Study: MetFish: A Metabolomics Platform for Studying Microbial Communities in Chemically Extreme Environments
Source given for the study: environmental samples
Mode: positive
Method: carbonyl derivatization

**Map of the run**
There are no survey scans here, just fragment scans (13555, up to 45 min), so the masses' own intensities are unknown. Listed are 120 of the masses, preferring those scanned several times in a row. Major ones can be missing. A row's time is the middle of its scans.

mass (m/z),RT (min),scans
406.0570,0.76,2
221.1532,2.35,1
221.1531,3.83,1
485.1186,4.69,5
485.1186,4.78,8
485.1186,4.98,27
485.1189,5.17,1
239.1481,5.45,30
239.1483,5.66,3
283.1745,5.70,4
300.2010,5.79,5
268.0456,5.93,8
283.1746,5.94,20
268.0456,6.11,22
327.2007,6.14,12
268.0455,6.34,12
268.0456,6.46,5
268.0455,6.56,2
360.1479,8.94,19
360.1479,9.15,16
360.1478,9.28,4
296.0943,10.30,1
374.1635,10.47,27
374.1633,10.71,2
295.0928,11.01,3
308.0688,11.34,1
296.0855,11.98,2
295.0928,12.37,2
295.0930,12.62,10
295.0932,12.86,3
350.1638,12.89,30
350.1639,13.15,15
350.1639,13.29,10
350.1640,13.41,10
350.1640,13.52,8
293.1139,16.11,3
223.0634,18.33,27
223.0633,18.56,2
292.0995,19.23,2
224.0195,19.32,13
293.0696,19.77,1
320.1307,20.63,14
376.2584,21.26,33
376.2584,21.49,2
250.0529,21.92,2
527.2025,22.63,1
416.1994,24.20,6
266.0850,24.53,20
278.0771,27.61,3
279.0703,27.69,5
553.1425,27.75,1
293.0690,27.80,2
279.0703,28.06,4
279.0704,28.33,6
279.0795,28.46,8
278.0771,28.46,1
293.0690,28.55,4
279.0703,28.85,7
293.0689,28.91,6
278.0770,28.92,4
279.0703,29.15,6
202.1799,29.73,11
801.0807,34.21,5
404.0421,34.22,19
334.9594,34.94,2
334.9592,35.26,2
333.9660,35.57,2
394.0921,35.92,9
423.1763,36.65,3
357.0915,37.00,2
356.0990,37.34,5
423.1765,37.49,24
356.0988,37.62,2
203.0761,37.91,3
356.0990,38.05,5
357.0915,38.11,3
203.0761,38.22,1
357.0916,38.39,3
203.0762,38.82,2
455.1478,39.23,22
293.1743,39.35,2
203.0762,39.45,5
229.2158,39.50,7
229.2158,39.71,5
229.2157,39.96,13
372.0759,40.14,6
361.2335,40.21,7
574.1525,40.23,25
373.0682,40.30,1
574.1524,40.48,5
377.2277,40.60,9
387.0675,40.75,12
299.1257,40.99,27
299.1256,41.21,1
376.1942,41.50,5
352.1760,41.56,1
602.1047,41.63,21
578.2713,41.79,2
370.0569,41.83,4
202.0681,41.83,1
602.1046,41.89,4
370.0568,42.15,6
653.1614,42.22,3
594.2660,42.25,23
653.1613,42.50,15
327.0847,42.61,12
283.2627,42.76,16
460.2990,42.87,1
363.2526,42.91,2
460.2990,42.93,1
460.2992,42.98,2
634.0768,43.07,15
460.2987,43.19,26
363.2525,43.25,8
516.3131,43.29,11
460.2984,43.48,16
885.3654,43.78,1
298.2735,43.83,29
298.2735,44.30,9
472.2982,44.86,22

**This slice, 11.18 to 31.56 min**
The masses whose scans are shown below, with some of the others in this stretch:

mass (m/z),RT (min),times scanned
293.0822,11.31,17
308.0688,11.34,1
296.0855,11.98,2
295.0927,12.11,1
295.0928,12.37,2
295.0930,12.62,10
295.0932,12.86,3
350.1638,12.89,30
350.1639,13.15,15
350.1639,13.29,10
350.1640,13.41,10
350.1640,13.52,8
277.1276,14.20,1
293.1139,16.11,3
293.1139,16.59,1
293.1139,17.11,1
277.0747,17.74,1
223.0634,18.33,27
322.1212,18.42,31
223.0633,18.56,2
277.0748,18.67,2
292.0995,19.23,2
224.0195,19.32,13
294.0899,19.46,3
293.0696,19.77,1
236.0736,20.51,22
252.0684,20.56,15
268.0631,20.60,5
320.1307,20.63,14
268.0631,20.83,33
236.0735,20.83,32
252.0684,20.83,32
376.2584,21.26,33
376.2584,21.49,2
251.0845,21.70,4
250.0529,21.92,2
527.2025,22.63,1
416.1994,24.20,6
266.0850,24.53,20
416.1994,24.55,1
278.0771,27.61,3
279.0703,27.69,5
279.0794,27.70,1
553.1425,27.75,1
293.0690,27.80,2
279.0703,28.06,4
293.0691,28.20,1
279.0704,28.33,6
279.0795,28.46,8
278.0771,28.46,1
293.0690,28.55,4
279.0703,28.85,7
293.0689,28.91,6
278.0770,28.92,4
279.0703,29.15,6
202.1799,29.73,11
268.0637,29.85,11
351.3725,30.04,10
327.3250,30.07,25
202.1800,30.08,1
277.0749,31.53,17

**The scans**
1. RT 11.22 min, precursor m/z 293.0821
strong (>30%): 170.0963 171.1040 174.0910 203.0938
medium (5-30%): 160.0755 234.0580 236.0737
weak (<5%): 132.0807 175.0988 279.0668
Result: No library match. Candidate ion formulas, none certain: C9H18N4O3PS+, score 0.55. If right, neutral C9H17N4O3PS, [M+H]+.

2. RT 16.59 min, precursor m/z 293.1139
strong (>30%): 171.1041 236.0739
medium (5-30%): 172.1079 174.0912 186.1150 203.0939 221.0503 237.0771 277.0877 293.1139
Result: Tentatively CC=NNS(=O)(=O)c1cccc2c(N(C)C)cccc12 (C14H17N3O2S, [M+H]+). Class: Naphthalenes. What was isolated is the M+1 isotope of that ion.

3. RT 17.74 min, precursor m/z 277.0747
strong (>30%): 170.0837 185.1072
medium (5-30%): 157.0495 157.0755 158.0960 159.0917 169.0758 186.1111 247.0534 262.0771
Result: Likely calcium adduct ion: CaC14H13N4+.

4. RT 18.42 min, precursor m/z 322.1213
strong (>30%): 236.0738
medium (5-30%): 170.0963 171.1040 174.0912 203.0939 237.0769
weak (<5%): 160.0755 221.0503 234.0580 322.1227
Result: Fragment formulas: 236.0738 C12H14NO2S+, 174.0912 C11H12NO+, 170.0963 C12H12N+. Best ion formula, uncertain: C15H20N3O3S+. Class: Naphthalenes.

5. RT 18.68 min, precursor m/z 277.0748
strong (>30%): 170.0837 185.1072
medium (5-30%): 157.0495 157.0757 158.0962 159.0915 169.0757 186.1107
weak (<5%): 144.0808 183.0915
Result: Likely calcium adduct ion: CaC14H13N4+.

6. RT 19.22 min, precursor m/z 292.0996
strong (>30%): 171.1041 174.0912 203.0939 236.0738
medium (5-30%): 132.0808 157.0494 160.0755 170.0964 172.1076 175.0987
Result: Peaks explained: 236.0738 C12H14NO2S+, 174.0912 C11H12NO+. Best ion formula, uncertain: C15H18NO3S+.

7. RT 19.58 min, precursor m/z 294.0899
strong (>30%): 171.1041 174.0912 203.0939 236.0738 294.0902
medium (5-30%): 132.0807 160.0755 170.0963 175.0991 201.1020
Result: Assigned product ions: 236.0738 C12H14NO2S+, 174.0912 C11H12NO+, 170.0963 C12H12N+. Likely formula C13H15N3O3S ([M+H]+, ion C13H16N3O3S+). Class: Naphthalenes.
Chance of each structure for C13H15N3O3S [M+H]+:
  CN(C)c1cccc2c(S(=O)(=O)NNC=O)cccc12 (in silico), p=13%
  something else, p=87%

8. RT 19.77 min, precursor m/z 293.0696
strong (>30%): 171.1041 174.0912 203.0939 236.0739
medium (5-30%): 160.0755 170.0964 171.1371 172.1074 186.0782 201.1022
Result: Best ion formula, uncertain: C12H13N4O3S+.

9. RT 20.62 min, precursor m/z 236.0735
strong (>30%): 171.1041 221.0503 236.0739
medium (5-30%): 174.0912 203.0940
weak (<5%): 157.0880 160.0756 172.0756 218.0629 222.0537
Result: Assigned product ions: 218.0629 C12H12NOS+, 174.0912 C11H12NO+, 172.0756 C11H10NO+, 160.0756 C10H10NO+. The ion is C12H14NO2S+. Class: Naphthalenes.

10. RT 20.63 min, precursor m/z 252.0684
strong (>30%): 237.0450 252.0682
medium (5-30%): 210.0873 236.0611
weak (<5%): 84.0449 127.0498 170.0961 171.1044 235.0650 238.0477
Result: Likely formula C12H13NO3S ([M+H]+, ion C12H14NO3S+). Class: Naphthalenes.
Chance of each structure for C12H13NO3S [M+H]+:
  Dansyl acid, CN(C)c1cccc2c(S(=O)(=O)O)cccc12, p=27%
  5-(dimethylamino)-2-naphthalenesulfonic acid, CN(C)c1cccc2cc(S(=O)(=O)O)ccc12, p=3%
  something else, p=70%

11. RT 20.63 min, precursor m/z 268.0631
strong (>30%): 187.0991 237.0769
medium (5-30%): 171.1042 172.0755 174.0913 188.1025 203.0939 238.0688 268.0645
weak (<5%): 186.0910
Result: Likely formula C12H13NO4S ([M+H]+, ion C12H14NO4S+). Class: Naphthalenes.

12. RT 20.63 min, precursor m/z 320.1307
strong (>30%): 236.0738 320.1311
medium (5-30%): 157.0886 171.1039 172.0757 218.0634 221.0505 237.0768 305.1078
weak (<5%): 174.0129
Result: Likely formula C17H21NO3S ([M+H]+, ion C17H22NO3S+). Class: Naphthalenes.
Chance of each structure for C17H21NO3S [M+H]+:
  CC(=O)CC(C)S(=O)(=O)c1cccc2c(N(C)C)cccc12 (in silico), p=11%
  something else, p=89%

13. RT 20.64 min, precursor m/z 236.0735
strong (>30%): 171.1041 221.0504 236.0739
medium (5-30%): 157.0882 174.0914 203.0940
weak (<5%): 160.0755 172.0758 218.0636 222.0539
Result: The ion is C12H14NO2S+. Class: Naphthalenes.

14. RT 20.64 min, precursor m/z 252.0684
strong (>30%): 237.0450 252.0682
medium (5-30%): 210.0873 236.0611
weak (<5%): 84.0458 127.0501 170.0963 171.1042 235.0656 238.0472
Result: Likely formula C12H13NO3S ([M+H]+, ion C12H14NO3S+). Class: Naphthalenes.
Chance of each structure for C12H13NO3S [M+H]+:
  Dansyl acid, CN(C)c1cccc2c(S(=O)(=O)O)cccc12, p=25%
  5-(dimethylamino)-2-naphthalenesulfonic acid, CN(C)c1cccc2cc(S(=O)(=O)O)ccc12, p=12%
  something else, p=63%

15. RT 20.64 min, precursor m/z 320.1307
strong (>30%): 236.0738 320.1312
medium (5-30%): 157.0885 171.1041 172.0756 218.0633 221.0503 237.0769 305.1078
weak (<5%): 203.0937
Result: Assigned product ions: 236.0738 C12H14NO2S+, 218.0633 C12H12NOS+, 172.0756 C11H10NO+. Likely formula C17H21NO3S ([M+H]+, ion C17H22NO3S+). Class: Naphthalenes.
Chance of each structure for C17H21NO3S [M+H]+:
  CC(=O)CC(C)S(=O)(=O)c1cccc2c(N(C)C)cccc12 (in silico), p=11%
  something else, p=89%

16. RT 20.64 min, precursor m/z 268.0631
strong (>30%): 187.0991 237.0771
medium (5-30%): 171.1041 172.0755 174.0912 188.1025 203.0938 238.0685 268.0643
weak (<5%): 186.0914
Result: Likely formula C12H13NO4S ([M+H]+, ion C12H14NO4S+). Class: Naphthalenes.

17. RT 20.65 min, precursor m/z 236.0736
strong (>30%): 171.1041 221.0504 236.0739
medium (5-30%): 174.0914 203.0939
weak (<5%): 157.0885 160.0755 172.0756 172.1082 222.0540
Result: Fragment formulas: 174.0914 C11H12NO+, 172.0756 C11H10NO+, 160.0755 C10H10NO+. The ion is C12H14NO2S+. Class: Naphthalenes.

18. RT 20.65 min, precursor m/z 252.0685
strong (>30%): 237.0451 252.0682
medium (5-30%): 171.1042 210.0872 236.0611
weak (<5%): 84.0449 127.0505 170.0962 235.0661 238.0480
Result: Likely formula C12H13NO3S ([M+H]+, ion C12H14NO3S+). Class: Naphthalenes.
Chance of each structure for C12H13NO3S [M+H]+:
  Dansyl acid, CN(C)c1cccc2c(S(=O)(=O)O)cccc12, p=27%
  5-(dimethylamino)-2-naphthalenesulfonic acid, CN(C)c1cccc2cc(S(=O)(=O)O)ccc12, p=3%
  something else, p=70%

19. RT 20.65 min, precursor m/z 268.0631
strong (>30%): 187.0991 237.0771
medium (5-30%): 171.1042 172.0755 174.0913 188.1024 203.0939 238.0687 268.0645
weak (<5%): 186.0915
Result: Fragment formulas: 174.0913 C11H12NO+, 172.0755 C11H10NO+. Likely formula C12H13NO4S ([M+H]+, ion C12H14NO4S+). Class: Naphthalenes.

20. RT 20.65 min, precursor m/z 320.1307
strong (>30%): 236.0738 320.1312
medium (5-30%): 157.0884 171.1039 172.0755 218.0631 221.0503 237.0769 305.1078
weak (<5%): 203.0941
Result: Likely formula C17H21NO3S ([M+H]+, ion C17H22NO3S+). Class: Naphthalenes.
Chance of each structure for C17H21NO3S [M+H]+:
  CC(=O)CC(C)S(=O)(=O)c1cccc2c(N(C)C)cccc12 (in silico), p=11%
  something else, p=89%

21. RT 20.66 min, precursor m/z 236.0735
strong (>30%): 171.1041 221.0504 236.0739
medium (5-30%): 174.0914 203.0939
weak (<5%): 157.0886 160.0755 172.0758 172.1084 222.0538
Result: The ion is C12H14NO2S+. Class: Naphthalenes.

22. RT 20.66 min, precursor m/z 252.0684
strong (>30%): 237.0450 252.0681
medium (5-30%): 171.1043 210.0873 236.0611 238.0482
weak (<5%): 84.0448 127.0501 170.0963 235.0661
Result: Likely formula C12H13NO3S ([M+H]+, ion C12H14NO3S+). Class: Naphthalenes.
Chance of each structure for C12H13NO3S [M+H]+:
  Dansyl acid, CN(C)c1cccc2c(S(=O)(=O)O)cccc12, p=27%
  5-(dimethylamino)-2-naphthalenesulfonic acid, CN(C)c1cccc2cc(S(=O)(=O)O)ccc12, p=3%
  something else, p=70%

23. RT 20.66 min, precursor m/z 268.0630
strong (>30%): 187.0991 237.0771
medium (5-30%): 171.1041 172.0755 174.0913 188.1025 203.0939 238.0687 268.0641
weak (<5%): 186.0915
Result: Likely formula C12H13NO4S ([M+H]+, ion C12H14NO4S+). Class: Naphthalenes.

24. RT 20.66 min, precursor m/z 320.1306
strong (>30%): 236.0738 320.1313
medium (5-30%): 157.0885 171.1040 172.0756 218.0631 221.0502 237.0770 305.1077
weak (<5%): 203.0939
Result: Likely formula C17H21NO3S ([M+H]+, ion C17H22NO3S+). Class: Naphthalenes.
Chance of each structure for C17H21NO3S [M+H]+:
  CC(=O)CC(C)S(=O)(=O)c1cccc2c(N(C)C)cccc12 (in silico), p=11%
  something else, p=89%

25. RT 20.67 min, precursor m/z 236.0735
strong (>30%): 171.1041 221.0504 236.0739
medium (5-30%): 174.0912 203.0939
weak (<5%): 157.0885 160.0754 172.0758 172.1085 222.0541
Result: The ion is C12H14NO2S+. Class: Naphthalenes.

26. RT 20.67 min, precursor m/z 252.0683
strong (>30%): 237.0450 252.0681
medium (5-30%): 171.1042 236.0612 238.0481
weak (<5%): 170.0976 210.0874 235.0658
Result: Likely formula C12H13NO3S ([M+H]+, ion C12H14NO3S+). Class: Naphthalenes.
Chance of each structure for C12H13NO3S [M+H]+:
  Dansyl acid, CN(C)c1cccc2c(S(=O)(=O)O)cccc12, p=26%
  something else, p=74%

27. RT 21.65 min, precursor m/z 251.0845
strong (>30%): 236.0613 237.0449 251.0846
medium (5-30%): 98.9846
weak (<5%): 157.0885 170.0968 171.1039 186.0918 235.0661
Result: The ion is C12H15N2O2S+.

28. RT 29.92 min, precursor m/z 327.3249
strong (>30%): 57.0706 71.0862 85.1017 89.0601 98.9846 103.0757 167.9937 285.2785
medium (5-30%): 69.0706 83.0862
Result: Likely formula C21H42O2 ([M+H]+, ion C21H43O2+). Class: Fatty Acyls.

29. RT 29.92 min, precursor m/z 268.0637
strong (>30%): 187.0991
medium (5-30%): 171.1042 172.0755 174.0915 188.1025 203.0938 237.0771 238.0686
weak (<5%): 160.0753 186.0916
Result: Likely formula C12H13NO4S ([M+H]+, ion C12H14NO4S+). Class: Naphthalenes.

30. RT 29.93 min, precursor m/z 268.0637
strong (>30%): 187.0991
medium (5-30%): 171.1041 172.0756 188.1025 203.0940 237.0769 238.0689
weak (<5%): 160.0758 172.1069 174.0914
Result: Fragment formulas: 174.0914 C11H12NO+, 172.0756 C11H10NO+. Likely formula C12H13NO4S ([M+H]+, ion C12H14NO4S+). Class: Naphthalenes.

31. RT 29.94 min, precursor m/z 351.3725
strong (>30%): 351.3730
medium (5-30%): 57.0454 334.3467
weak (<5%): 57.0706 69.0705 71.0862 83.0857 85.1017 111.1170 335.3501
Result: Assigned ions: 334.3467 C23H44N+, 69.0705 C5H9+, 57.0706 C4H9+, 57.0454 C2H5N2+. Likely formula C23H46N2 ([M+H]+, ion C23H47N2+).

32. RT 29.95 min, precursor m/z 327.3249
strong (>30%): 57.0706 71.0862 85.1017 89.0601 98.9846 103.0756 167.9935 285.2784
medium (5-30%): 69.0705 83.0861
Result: Likely formula C21H42O2 ([M+H]+, ion C21H43O2+). Class: Fatty Acyls.

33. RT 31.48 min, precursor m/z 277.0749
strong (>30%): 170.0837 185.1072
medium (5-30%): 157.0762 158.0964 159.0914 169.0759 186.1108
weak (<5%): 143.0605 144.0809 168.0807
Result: Likely calcium adduct ion: CaC14H13N4+.

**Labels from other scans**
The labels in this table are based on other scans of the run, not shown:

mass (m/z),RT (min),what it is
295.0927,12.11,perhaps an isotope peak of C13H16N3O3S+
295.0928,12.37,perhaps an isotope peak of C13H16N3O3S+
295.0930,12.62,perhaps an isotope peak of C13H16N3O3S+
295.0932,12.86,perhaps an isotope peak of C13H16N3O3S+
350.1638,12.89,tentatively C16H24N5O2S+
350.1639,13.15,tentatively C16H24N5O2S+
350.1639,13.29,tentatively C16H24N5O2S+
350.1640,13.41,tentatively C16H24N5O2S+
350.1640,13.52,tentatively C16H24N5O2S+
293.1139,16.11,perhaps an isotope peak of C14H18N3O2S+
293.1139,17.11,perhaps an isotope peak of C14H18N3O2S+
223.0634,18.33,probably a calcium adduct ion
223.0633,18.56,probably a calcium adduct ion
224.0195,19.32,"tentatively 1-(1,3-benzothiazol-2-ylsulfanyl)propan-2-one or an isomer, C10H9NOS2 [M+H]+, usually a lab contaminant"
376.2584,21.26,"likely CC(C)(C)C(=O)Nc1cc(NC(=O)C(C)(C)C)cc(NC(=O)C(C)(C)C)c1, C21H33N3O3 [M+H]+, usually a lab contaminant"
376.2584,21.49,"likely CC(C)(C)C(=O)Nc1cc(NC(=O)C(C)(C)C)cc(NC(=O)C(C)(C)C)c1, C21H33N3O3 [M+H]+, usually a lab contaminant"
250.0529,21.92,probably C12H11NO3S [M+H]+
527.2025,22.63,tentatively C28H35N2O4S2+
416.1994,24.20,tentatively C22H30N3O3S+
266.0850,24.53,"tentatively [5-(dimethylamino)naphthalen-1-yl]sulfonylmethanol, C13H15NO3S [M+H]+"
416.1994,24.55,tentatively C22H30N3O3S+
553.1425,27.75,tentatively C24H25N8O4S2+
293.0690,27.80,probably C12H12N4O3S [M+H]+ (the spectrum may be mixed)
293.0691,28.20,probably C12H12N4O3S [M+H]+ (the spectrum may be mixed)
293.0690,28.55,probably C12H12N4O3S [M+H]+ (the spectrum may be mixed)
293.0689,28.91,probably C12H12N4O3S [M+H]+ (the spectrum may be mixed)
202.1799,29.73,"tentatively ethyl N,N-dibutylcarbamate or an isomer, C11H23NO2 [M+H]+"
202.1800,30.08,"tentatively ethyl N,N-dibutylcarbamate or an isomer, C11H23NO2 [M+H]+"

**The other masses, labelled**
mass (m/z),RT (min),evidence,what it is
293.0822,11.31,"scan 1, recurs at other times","unlabelled (perhaps background, or a peak's tail)"
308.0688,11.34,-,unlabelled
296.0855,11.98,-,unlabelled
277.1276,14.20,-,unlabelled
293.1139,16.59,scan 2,perhaps an isotope peak of C14H18N3O2S+
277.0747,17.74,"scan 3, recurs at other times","probably a calcium adduct ion (perhaps background, or a peak's tail)"
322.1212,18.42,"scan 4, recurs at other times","tentatively C15H20N3O3S+ (perhaps background, or a peak's tail)"
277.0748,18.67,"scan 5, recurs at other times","probably a calcium adduct ion (perhaps background, or a peak's tail)"
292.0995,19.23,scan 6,tentatively C15H18NO3S+
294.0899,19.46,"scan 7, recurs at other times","probably C13H15N3O3S [M+H]+ (perhaps background, or a peak's tail)"
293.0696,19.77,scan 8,tentatively C12H13N4O3S+
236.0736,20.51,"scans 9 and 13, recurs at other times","C12H14NO2S+ (perhaps background, or a peak's tail)"
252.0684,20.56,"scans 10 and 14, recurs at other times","probably C12H13NO3S [M+H]+ (perhaps background, or a peak's tail)"
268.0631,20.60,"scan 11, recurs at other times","probably C12H13NO4S [M+H]+ (perhaps background, or a peak's tail)"
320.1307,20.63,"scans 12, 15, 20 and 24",probably C17H21NO3S [M+H]+
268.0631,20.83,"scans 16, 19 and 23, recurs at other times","probably C12H13NO4S [M+H]+ (perhaps background, or a peak's tail)"
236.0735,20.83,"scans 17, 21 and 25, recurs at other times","C12H14NO2S+ (perhaps background, or a peak's tail)"
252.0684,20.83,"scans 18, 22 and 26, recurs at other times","probably C12H13NO3S [M+H]+ (perhaps background, or a peak's tail)"
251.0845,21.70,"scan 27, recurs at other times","probably C12H15N2O2S+ (perhaps background, or a peak's tail)"
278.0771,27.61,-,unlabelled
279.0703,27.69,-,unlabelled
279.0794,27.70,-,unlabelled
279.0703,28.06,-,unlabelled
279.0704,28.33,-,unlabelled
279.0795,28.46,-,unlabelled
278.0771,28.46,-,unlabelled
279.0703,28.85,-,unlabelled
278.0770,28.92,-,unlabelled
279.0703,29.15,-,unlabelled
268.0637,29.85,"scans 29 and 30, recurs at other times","probably C12H13NO4S [M+H]+ (perhaps background, or a peak's tail)"
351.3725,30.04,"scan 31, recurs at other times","probably C23H46N2 [M+H]+ (perhaps background, or a peak's tail)"
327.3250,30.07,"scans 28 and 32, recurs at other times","probably C21H42O2 [M+H]+ (perhaps background, or a peak's tail)"
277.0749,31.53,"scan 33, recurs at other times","probably a calcium adduct ion (perhaps background, or a peak's tail)"